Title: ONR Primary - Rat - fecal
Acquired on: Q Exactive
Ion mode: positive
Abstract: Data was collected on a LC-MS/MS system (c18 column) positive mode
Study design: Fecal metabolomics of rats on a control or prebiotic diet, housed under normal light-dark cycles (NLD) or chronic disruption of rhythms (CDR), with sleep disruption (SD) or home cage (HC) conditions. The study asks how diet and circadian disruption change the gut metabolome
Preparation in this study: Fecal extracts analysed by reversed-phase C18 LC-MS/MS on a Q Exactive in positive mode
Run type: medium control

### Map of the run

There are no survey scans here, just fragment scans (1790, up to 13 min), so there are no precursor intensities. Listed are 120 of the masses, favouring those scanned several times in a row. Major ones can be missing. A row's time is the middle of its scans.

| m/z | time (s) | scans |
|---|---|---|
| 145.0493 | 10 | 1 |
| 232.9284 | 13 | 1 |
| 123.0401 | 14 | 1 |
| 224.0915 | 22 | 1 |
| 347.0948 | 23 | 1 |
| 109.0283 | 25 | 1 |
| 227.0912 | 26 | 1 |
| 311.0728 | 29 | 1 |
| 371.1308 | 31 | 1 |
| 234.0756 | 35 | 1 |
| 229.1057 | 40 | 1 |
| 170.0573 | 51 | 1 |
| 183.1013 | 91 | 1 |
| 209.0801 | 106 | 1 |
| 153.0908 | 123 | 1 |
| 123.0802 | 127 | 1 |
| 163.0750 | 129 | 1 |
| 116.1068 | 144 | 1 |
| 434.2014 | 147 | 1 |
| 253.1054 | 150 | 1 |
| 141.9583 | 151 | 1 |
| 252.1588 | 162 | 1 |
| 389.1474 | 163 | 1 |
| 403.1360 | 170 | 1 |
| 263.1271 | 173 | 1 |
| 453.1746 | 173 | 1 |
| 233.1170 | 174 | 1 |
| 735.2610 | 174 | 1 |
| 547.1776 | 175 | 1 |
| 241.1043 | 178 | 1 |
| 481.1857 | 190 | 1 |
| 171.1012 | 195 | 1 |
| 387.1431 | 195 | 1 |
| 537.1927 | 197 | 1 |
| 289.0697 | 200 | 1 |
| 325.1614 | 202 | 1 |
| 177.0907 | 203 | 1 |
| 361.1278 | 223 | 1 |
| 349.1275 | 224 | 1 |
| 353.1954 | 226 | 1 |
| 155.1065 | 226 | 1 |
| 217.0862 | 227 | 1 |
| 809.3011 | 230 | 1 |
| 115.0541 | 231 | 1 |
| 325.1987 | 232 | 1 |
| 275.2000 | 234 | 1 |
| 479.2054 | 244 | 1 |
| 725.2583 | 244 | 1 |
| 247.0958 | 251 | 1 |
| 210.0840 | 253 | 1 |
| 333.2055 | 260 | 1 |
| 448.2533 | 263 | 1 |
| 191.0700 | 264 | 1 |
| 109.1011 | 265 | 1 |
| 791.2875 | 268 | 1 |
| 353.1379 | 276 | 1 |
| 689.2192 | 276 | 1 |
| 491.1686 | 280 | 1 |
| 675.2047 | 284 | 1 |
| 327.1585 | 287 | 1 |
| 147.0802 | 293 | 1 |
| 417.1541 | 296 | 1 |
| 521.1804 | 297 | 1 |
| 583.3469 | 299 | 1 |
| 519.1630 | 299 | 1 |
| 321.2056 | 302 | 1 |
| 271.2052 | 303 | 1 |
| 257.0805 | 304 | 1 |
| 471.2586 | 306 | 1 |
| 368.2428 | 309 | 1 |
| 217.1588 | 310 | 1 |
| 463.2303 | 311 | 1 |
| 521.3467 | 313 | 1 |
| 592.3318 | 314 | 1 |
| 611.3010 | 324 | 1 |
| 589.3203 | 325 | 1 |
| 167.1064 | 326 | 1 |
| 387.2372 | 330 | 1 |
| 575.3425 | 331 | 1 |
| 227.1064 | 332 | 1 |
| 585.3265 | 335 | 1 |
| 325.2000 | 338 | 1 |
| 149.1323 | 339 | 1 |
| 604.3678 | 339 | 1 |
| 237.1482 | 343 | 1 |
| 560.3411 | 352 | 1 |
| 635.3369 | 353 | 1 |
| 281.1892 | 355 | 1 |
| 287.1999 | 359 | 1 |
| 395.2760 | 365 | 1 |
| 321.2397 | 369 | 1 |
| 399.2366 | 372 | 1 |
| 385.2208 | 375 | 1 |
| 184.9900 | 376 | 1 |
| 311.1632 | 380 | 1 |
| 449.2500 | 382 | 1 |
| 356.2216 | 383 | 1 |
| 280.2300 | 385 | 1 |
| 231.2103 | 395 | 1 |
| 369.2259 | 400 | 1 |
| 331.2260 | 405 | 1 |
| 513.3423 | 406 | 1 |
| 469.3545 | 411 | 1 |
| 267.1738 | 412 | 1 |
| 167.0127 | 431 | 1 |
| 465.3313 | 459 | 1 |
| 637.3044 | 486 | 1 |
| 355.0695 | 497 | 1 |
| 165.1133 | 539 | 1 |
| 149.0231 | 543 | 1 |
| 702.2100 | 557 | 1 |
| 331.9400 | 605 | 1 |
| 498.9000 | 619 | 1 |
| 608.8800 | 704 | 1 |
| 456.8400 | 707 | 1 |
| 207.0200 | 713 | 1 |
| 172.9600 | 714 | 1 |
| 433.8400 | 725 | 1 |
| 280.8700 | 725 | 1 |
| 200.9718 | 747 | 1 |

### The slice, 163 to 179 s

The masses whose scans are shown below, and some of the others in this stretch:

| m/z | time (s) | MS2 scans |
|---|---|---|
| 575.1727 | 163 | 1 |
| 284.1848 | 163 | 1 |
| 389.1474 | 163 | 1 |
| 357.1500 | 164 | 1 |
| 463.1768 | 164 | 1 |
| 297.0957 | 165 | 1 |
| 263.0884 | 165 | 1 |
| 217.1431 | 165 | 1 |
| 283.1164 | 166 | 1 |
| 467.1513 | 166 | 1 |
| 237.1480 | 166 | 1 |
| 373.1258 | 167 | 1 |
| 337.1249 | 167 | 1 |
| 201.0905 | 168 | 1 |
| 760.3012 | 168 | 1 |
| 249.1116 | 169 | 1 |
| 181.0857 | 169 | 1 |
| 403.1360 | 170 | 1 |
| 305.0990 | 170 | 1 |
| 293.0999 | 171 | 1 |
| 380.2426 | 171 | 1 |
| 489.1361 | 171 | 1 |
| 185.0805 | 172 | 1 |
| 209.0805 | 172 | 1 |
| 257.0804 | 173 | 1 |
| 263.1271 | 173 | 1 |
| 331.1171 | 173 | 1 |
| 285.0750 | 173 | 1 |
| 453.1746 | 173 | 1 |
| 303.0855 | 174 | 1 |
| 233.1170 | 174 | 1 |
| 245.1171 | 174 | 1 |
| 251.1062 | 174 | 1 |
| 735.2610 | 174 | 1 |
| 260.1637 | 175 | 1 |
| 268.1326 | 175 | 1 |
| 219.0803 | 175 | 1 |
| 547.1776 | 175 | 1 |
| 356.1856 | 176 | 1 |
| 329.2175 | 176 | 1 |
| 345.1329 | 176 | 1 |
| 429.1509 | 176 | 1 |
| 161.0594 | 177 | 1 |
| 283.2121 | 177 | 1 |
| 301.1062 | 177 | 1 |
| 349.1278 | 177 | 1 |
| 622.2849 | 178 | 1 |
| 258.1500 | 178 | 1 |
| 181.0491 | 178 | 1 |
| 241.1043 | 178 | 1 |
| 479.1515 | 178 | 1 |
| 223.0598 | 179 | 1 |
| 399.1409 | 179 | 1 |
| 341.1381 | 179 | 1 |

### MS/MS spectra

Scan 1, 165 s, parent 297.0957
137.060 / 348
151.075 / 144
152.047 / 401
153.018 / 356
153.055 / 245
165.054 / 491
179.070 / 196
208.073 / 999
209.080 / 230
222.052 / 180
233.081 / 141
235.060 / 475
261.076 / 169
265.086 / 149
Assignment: C14H17O7+; most likely C14H16O7 as [M+H]+. No structure assigned.
Peak formulas, by exact mass: 137.060 C8H9O2+; 151.075 C9H11O2+; 152.047 C8H8O3+•; 153.018 C7H5O4+; 153.055 C8H9O3+; 165.054 C9H9O3+; 179.070 C10H11O3+; 208.073 C11H12O4+•; 209.080 C11H13O4+; 222.052 C11H10O5+•; 233.081 C13H13O4+; 235.060 C12H11O5+; 261.076 C14H13O5+

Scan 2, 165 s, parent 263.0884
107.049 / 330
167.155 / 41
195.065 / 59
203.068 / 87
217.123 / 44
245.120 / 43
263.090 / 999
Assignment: Best ion formula, uncertain: C12H16NaO5+.
Peak formulas, by exact mass: 107.049 C7H7O+; 195.065 C10H11O4+; 203.068 C10H12NaO3+; 263.090 C12H16NaO5+ precursor

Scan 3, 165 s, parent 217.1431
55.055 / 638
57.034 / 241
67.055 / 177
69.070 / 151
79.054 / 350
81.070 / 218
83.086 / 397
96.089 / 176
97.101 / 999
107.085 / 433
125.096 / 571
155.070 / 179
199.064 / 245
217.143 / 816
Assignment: A weak lead: MG 8:0;O, C11H22O5, [M+H-H2O]+.
Peak formulas, by exact mass: 55.055 C4H7+; 57.034 C3H5O+; 67.055 C5H7+; 69.070 C5H9+; 79.054 C6H7+; 81.070 C6H9+; 83.086 C6H11+; 97.101 C7H13+; 107.085 C8H11+; 125.096 C8H13O+; 155.070 C8H11O3+; 217.143 C11H21O4+ precursor

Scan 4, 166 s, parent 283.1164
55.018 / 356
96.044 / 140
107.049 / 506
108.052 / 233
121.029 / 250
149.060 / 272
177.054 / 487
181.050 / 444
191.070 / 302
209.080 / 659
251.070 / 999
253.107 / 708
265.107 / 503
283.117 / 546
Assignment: Best ion formula, uncertain: C14H19O6+. This ion alone may not settle the call.
Peak formulas, by exact mass: 55.018 C3H3O+; 107.049 C7H7O+; 121.029 C7H5O2+; 149.060 C9H9O2+; 177.054 C10H9O3+; 181.050 C9H9O4+; 191.070 C11H11O3+; 209.080 C11H13O4+; 253.107 C13H17O5+; 265.107 C14H17O5+; 283.117 C14H19O6+ precursor

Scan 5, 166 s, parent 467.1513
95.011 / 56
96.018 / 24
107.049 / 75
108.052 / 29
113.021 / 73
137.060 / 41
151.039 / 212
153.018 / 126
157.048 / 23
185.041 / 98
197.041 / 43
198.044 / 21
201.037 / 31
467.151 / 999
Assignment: Best ion formula, uncertain: C20H28NaO11+.
Peak formulas, by exact mass: 95.011 C3H4NaO2+; 107.049 C7H7O+; 113.021 C3H6NaO3+; 137.060 C8H9O2+; 151.039 C8H7O3+; 153.018 C7H5O4+; 157.048 C5H10NaO4+; 185.041 C6H10NaO5+; 197.041 C7H10NaO5+; 201.037 C6H10NaO6+; 467.151 C20H28NaO11+ precursor

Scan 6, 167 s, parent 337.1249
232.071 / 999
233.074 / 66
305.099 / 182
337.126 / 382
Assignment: C15H22NaO7+; most likely C15H22O7 as [M+Na]+. No structure assigned.
Possible structures for C15H22O7 [M+Na]+ (probability): COc1cc(C=CCO)cc(OC)c1OC(CO)C(O)CO (in silico) 18%; other 82%
Peak formulas, by exact mass: 232.071 C11H13NaO4+•; 305.099 C14H18NaO6+; 337.126 C15H22NaO7+ precursor

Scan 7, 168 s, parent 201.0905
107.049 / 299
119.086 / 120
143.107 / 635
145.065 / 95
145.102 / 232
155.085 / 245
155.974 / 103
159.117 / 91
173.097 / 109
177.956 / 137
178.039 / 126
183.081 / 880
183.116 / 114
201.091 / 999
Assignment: Composition C13H13O2+; not identified further.
Peak formulas, by exact mass: 107.049 C7H7O+; 119.086 C9H11+; 145.065 C10H9O+; 145.102 C11H13+; 155.085 C12H11+; 173.097 C12H13O+; 183.081 C13H11O+; 201.091 C13H13O2+ precursor

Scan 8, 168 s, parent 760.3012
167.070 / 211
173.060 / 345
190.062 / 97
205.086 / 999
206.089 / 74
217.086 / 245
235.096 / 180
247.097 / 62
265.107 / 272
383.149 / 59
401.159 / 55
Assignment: Neutral formula C34H46O18 ([M+NH4]+); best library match Eleutheroside E, SMILES COc1cc(C2OCC3C(c4cc(OC)c(OC5OC(CO)C(O)C(O)C5O)c(OC)c4)OCC23)cc(OC)c1OC1OC(CO)C(O)C(O)C1O. No standard was run, so an isomer is possible. (Lignans, neolignans and related compounds > Lignan glycosides).
Peak formulas, by exact mass: 167.070 C9H11O3+; 173.060 C11H9O2+; 205.086 C12H13O3+; 217.086 C13H13O3+; 235.096 C13H15O4+; 247.097 C14H15O4+; 265.107 C14H17O5+; 383.149 C22H23O6+; 401.159 C22H25O7+

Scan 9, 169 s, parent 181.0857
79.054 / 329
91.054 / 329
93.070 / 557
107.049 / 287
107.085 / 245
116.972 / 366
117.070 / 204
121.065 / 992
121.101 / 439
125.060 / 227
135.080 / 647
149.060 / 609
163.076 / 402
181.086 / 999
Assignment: Composition C10H13O3+; not identified further.
Peak formulas, by exact mass: 79.054 C6H7+; 91.054 C7H7+; 93.070 C7H9+; 107.049 C7H7O+; 107.085 C8H11+; 117.070 C9H9+; 121.065 C8H9O+; 125.060 C7H9O2+; 135.080 C9H11O+; 149.060 C9H9O2+; 163.076 C10H11O2+; 181.086 C10H13O3+ precursor

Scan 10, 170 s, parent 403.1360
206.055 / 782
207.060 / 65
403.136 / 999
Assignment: [M+Na]+ of C19H24O8; best candidate, uncertain: COc1cc(C(O)C(CO)Oc2c(OC)cc(CO)cc2OC)ccc1O. Likely class: Dibenzylbutane lignans.
Possible structures for C19H24O8 [M+Na]+ (probability): COc1cc(C(O)C(CO)Oc2c(OC)cc(CO)cc2OC)ccc1O 57%; other 43%
Peak formulas, by exact mass: 206.055 C9H11NaO4+•; 403.136 C19H24NaO8+ precursor

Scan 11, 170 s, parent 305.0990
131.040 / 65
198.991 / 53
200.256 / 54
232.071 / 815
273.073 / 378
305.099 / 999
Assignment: Best ion formula, uncertain: C14H18NaO6+.
Possible structures for C14H18O6 [M+Na]+ (probability): methyl 2-(4-butanoyl-5-hydroxy-2-methoxyphenoxy)acetate, CCCC(=O)c1cc(OC)c(OCC(=O)OC)cc1O 12%; other 88%
Peak formulas, by exact mass: 232.071 C11H13NaO4+•; 273.073 C13H14NaO5+; 305.099 C14H18NaO6+ precursor

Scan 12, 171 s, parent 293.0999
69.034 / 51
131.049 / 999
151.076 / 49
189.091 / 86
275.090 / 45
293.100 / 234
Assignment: Composition C15H17O6+; not identified further. Likely class: Cinnamic acids and derivatives.
Possible structures for C15H18O7 [M+H-H2O]+ (probability): 1-O-trans-cinnamoyl-beta-D-glucopyranose, O=C(C=Cc1ccccc1)OC1OC(CO)C(O)C(O)C1O 7%; t-Cinnamoyl glucose, O=C(C=Cc1ccccc1)OCC1OC(O)C(O)C(O)C1O 7%; other 86%
Peak formulas, by exact mass: 69.034 C4H5O+; 131.049 C9H7O+; 151.076 C9H11O2+; 189.091 C12H13O2+; 275.090 C15H15O5+; 293.100 C15H17O6+ precursor

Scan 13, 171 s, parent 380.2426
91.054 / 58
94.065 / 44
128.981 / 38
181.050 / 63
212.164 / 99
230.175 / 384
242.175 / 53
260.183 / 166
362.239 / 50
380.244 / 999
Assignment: Best ion formula, uncertain: C21H34NO5+. A better scan would help confirm this.
Possible structures for C21H30O5 [M+NH4]+ (probability): Hydrocortisone, CC12CCC(=O)C=C1CCC1C2C(O)CC2(C)C1CCC2(O)C(=O)CO 13%; other 87%
Peak formulas, by exact mass: 91.054 C7H7+; 94.065 C6H8N+; 128.981 C4HO5+; 181.050 C9H9O4+; 212.164 C12H22NO2+; 230.175 C12H24NO3+; 242.175 C13H24NO3+; 380.244 C21H34NO5+ precursor

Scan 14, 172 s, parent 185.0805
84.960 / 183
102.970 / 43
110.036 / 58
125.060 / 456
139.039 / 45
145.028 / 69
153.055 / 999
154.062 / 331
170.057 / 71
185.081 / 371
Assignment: Putatively 3,4,5-Trimethoxyphenol (C9H12O4, [M+H]+): COc1cc(O)cc(OC)c1OC. Belongs to Phenols.
Peak formulas, by exact mass: 125.060 C7H9O2+; 139.039 C7H7O3+; 153.055 C8H9O3+; 154.062 C8H10O3+•; 185.081 C9H13O4+ precursor

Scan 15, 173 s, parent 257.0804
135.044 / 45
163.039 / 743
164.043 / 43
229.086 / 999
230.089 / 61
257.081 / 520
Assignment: Composition C15H13O4+; not identified further.
Peak formulas, by exact mass: 135.044 C8H7O2+; 163.039 C9H7O3+; 229.086 C14H13O3+; 257.081 C15H13O4+ precursor

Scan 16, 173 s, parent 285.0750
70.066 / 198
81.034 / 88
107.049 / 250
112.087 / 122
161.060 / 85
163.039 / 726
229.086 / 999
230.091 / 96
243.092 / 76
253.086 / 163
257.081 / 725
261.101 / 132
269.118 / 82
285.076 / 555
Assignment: Neutral losses: CO to 257.081. By mass alone: 107.049 C7H7O+, 81.034 C5H5O+, 70.066 C4H8N+. Often a marker: 70.066 (proline immonium); isomers are possible.

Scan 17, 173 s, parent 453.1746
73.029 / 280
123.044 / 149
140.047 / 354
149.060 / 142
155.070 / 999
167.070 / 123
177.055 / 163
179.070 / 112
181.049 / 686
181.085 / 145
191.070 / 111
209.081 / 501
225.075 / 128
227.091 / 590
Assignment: Composition C22H29O10+; not identified further. Likely class: Organooxygen compounds.
Peak formulas, by exact mass: 73.029 C3H5O2+; 123.044 C7H7O2+; 140.047 C7H8O3+•; 149.060 C9H9O2+; 155.070 C8H11O3+; 167.070 C9H11O3+; 177.055 C10H9O3+; 179.070 C10H11O3+; 181.049 C9H9O4+; 191.070 C11H11O3+; 209.081 C11H13O4+; 225.075 C11H13O5+; 227.091 C11H15O5+

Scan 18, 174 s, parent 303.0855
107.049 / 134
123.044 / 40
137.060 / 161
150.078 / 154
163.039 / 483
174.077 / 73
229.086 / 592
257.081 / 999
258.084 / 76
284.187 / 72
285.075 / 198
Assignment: C16H15O6+; most likely C16H14O6 as [M+H]+. No structure assigned.
Peak formulas, by exact mass: 107.049 C7H7O+; 123.044 C7H7O2+; 137.060 C8H9O2+; 163.039 C9H7O3+; 229.086 C14H13O3+; 257.081 C15H13O4+; 285.075 C16H13O5+

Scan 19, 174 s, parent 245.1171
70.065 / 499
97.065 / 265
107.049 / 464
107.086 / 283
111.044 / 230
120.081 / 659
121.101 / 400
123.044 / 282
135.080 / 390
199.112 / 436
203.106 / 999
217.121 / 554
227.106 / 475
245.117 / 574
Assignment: Neutral losses: H2O to 227.106, C2H2O to 203.106, CH2O2 to 199.112. By mass alone: 123.044 C7H7O2+, 121.101 C9H13+, 120.081 C8H10N+, 111.044 C6H7O2+, 107.086 C8H11+, 107.049 C7H7O+, 97.065 C6H9O+, 70.065 C4H8N+. Often a marker: 120.081 (phenylalanine immonium), 70.065 (proline immonium); isomers are possible.

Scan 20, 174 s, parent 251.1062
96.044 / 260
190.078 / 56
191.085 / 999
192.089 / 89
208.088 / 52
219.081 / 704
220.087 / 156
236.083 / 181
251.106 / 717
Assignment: C17H15O2+; most likely C17H14O2 as [M+H]+. No structure assigned.
Peak formulas, by exact mass: 191.085 C15H11+; 219.081 C16H11O+; 220.087 C16H12O+•; 236.083 C16H12O2+•; 251.106 C17H15O2+ precursor

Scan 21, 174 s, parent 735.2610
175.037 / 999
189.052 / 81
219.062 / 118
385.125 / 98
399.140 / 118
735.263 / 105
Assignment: Best ion formula, uncertain: C37H44NaO14+.
Possible structures for C37H44O14 [M+Na]+ (probability): COc1cc(C(O)C(CO)Oc2ccc(C(O)C(CO)Oc3ccc(C(O)C(CO)c4ccc(O)c(OC)c4)cc3OC)cc2OC)ccc1O 13%; other 87%
Peak formulas, by exact mass: 175.037 C8H8NaO3+; 189.052 C9H10NaO3+; 219.062 C10H12NaO4+; 385.125 C19H22NaO7+; 399.140 C20H24NaO7+; 735.263 C37H44NaO14+ precursor

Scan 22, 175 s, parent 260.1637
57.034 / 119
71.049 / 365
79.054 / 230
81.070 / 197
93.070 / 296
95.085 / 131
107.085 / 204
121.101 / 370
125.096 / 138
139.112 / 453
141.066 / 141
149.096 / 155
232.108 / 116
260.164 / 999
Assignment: C16H22NO2+; most likely C16H21NO2 as [M+H]+. No structure assigned.
Peak formulas, by exact mass: 57.034 C3H5O+; 71.049 C4H7O+; 79.054 C6H7+; 81.070 C6H9+; 93.070 C7H9+; 95.085 C7H11+; 107.085 C8H11+; 121.101 C9H13+; 125.096 C8H13O+; 139.112 C9H15O+; 149.096 C10H13O+; 260.164 C16H22NO2+ precursor

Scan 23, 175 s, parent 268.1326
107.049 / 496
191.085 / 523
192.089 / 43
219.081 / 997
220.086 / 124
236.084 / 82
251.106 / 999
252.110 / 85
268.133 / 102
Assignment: [M+H]+ of 1-methoxy-5,6,6a,7-tetrahydro-4H-dibenzo[de,g]quinolin-2-ol (C17H17NO2); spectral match. COc1c(O)cc2c3c1-c1ccccc1CC3NCC2. Class: Aporphines.
Peak formulas, by exact mass: 191.085 C15H11+; 219.081 C16H11O+; 251.106 C17H15O2+; 268.133 C17H18NO2+ precursor

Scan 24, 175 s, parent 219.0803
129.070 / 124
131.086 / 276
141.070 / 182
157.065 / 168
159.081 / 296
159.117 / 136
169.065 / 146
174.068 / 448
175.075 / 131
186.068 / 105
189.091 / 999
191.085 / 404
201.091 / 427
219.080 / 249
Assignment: Best ion formula, uncertain: C16H11O+. The call may need more than this one scan.

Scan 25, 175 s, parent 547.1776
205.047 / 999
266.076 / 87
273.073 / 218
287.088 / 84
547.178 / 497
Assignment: Best ion formula, uncertain: C25H32NaO12+.
Peak formulas, by exact mass: 205.047 C9H10NaO4+; 273.073 C13H14NaO5+; 287.088 C14H16NaO5+; 547.178 C25H32NaO12+ precursor

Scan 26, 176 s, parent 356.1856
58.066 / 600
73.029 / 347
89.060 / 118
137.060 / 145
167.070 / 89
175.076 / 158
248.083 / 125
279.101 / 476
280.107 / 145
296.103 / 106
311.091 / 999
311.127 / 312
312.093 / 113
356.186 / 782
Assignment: Composition C21H26NO4+; not identified further.
Peak formulas, by exact mass: 58.066 C3H8N+; 73.029 C3H5O2+; 137.060 C8H9O2+; 167.070 C9H11O3+; 175.076 C11H11O2+; 279.101 C18H15O3+; 311.127 C19H19O4+; 356.186 C21H26NO4+ precursor

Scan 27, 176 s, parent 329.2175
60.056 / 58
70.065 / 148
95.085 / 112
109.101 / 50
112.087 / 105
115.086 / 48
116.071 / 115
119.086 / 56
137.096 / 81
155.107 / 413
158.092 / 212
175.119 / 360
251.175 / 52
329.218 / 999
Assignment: Level 3: related to the [M+H]+ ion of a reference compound, CCCC=CC(=O)NC(CCCNC(=N)N)C(=O)O, with +C3H6O (+58.0419 Da). (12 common, 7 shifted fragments) Formula C15H28N4O4, [M+H]+. Treat the relationship as a lead only.
Peak formulas, by exact mass: 70.065 C4H8N+; 112.087 C5H10N3+; 115.086 C5H11N2O+; 116.071 C5H10NO2+; 137.096 C9H13O+; 155.107 C9H15O2+; 158.092 C6H12N3O2+; 175.119 C6H15N4O2+; 251.175 C14H23N2O2+; 329.218 C15H29N4O4+ precursor

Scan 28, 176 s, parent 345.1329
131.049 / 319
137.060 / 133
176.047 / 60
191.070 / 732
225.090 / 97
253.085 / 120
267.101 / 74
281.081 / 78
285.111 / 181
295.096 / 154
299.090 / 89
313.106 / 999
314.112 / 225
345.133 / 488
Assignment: Composition C19H21O6+; not identified further.
Peak formulas, by exact mass: 131.049 C9H7O+; 137.060 C8H9O2+; 191.070 C11H11O3+; 225.090 C15H13O2+; 253.085 C16H13O3+; 267.101 C17H15O3+; 281.081 C17H13O4+; 285.111 C17H17O4+; 295.096 C18H15O4+; 313.106 C18H17O5+; 345.133 C19H21O6+ precursor

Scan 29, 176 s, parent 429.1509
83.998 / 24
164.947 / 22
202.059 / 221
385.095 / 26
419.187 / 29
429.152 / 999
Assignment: Best ion formula, uncertain: C21H26NaO8+.
Peak formulas, by exact mass: 202.059 C10H11NaO3+•; 429.152 C21H26NaO8+ precursor

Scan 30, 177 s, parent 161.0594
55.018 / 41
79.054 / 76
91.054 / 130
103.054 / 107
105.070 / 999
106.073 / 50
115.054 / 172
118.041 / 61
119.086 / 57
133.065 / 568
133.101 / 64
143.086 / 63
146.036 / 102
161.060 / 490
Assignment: Composition C10H9O2+; not identified further.
Peak formulas, by exact mass: 55.018 C3H3O+; 79.054 C6H7+; 91.054 C7H7+; 103.054 C8H7+; 105.070 C8H9+; 115.054 C9H7+; 133.065 C9H9O+; 146.036 C9H6O2+•; 161.060 C10H9O2+ precursor

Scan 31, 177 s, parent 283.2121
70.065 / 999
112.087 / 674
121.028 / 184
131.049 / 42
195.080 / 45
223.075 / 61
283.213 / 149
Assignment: By mass alone: 112.087 C5H10N3+, 70.065 C4H8N+. Often a marker: 70.065 (proline immonium); isomers are possible. Candidate ion formulas, none certain: C14H27N4O2+ 0.40.

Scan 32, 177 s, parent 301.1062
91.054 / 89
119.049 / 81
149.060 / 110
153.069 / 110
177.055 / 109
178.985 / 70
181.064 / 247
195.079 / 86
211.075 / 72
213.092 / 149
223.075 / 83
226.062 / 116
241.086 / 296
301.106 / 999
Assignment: C17H17O5+; most likely C17H16O5 as [M+H]+. No structure assigned.
Possible structures for C17H16O5 [M+H]+ (probability): 2,3-bis(4-hydroxy-3-methoxyphenyl)prop-2-enal, COc1cc(C=C(C=O)c2ccc(O)c(OC)c2)ccc1O 9%; COc1cc(C=Cc2cc(C=O)c(O)c(OC)c2)ccc1O 6%; other 85%
Peak formulas, by exact mass: 91.054 C7H7+; 119.049 C8H7O+; 149.060 C9H9O2+; 153.069 C12H9+; 177.055 C10H9O3+; 181.064 C13H9O+; 195.079 C14H11O+; 211.075 C14H11O2+; 213.092 C14H13O2+; 223.075 C15H11O2+; 226.062 C14H10O3+•; 241.086 C15H13O3+; 301.106 C17H17O5+ precursor

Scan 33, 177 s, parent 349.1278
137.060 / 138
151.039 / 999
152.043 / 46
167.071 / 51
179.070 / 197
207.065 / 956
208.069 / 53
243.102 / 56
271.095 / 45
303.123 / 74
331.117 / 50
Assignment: C18H21O7+; most likely C18H20O7 as [M+H]+. No structure assigned.
Possible structures for C18H20O7 [M+H]+ (probability): COc1cc(C(=O)C(CO)c2cc(OC)c(O)c(OC)c2)ccc1O 12%; other 88%
Peak formulas, by exact mass: 137.060 C8H9O2+; 151.039 C8H7O3+; 167.071 C9H11O3+; 179.070 C10H11O3+; 207.065 C11H11O4+; 243.102 C15H15O3+; 271.095 C16H15O4+; 303.123 C17H19O5+; 331.117 C18H19O6+

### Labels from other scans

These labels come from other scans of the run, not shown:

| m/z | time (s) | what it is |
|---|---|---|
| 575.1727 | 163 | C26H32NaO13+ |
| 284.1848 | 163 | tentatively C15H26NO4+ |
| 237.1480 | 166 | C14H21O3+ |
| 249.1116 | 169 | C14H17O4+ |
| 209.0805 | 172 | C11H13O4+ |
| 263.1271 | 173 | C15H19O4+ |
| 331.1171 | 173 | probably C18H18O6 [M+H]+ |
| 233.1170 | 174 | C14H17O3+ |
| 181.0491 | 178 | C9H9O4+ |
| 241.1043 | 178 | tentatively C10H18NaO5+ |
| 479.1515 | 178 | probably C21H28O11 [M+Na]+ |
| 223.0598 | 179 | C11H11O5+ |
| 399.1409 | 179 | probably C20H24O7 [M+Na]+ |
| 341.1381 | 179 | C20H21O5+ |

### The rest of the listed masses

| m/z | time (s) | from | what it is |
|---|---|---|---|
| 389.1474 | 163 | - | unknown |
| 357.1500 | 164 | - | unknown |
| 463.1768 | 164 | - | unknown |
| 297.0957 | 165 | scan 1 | probably C14H16O7 [M+H]+ |
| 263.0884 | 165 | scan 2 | tentatively C12H16NaO5+ |
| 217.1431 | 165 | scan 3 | tentatively MG 8:0;O, C11H22O5 [M+H-H2O]+ |
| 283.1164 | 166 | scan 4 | tentatively C14H19O6+ |
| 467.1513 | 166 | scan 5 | tentatively C20H28NaO11+ |
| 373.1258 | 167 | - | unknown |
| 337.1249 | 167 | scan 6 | probably C15H22O7 [M+Na]+ |
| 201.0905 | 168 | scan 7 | C13H13O2+ |
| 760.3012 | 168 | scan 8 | putatively Eleutheroside E or an isomer, C34H46O18 [M+NH4]+ |
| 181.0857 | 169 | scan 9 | C10H13O3+ |
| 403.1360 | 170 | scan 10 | tentatively COc1cc(C(O)C(CO)Oc2c(OC)cc(CO)cc2OC)ccc1O, C19H24O8 [M+Na]+ |
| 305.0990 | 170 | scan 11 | tentatively C14H18NaO6+ |
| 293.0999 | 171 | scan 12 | C15H17O6+ |
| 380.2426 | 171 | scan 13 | tentatively C21H34NO5+ |
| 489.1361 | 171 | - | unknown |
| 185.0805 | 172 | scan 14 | putatively 3,4,5-Trimethoxyphenol, C9H12O4 [M+H]+ |
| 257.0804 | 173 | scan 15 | C15H13O4+ |
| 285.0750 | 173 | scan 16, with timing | probably [M+H-H2O]+ of the molecule that gives 303.0855 (C16H14O6) |
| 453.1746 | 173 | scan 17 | C22H29O10+ |
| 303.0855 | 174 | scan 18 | probably C16H14O6 [M+H]+ |
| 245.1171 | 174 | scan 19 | unknown |
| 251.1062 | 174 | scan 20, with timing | probably [M+H-NH3]+ of the molecule that gives 268.1326 (C17H17NO2) |
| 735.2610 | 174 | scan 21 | tentatively C37H44NaO14+ |
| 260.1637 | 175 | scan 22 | probably C16H21NO2 [M+H]+ |
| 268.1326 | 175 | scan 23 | putatively 1-methoxy-5,6,6a,7-tetrahydro-4H-dibenzo[de,g]quinolin-2-ol, C17H17NO2 [M+H]+ |
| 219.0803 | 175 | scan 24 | tentatively C16H11O+ |
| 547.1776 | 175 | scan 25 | tentatively C25H32NaO12+ |
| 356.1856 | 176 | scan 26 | C21H26NO4+ |
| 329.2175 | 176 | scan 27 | probably C15H28N4O4 [M+H]+ |
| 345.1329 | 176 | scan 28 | C19H21O6+ |
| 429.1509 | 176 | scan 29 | tentatively C21H26NaO8+ |
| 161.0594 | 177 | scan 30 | C10H9O2+ |
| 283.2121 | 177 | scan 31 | unknown |
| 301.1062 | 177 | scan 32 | probably C17H16O5 [M+H]+ |
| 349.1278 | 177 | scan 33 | probably C18H20O7 [M+H]+ |
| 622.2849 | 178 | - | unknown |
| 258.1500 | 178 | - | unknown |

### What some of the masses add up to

- At 174 s, 2 masses probably come from one molecule, C16H14O6: 303.0855 [M+H]+ and 285.0750 [M+H-H2O]+.
- At 175 s, 2 masses probably come from one molecule, putatively 1-methoxy-5,6,6a,7-tetrahydro-4H-dibenzo[de,g]quinolin-2-ol (C17H17NO2): 268.1326 [M+H]+ and 251.1062 [M+H-NH3]+.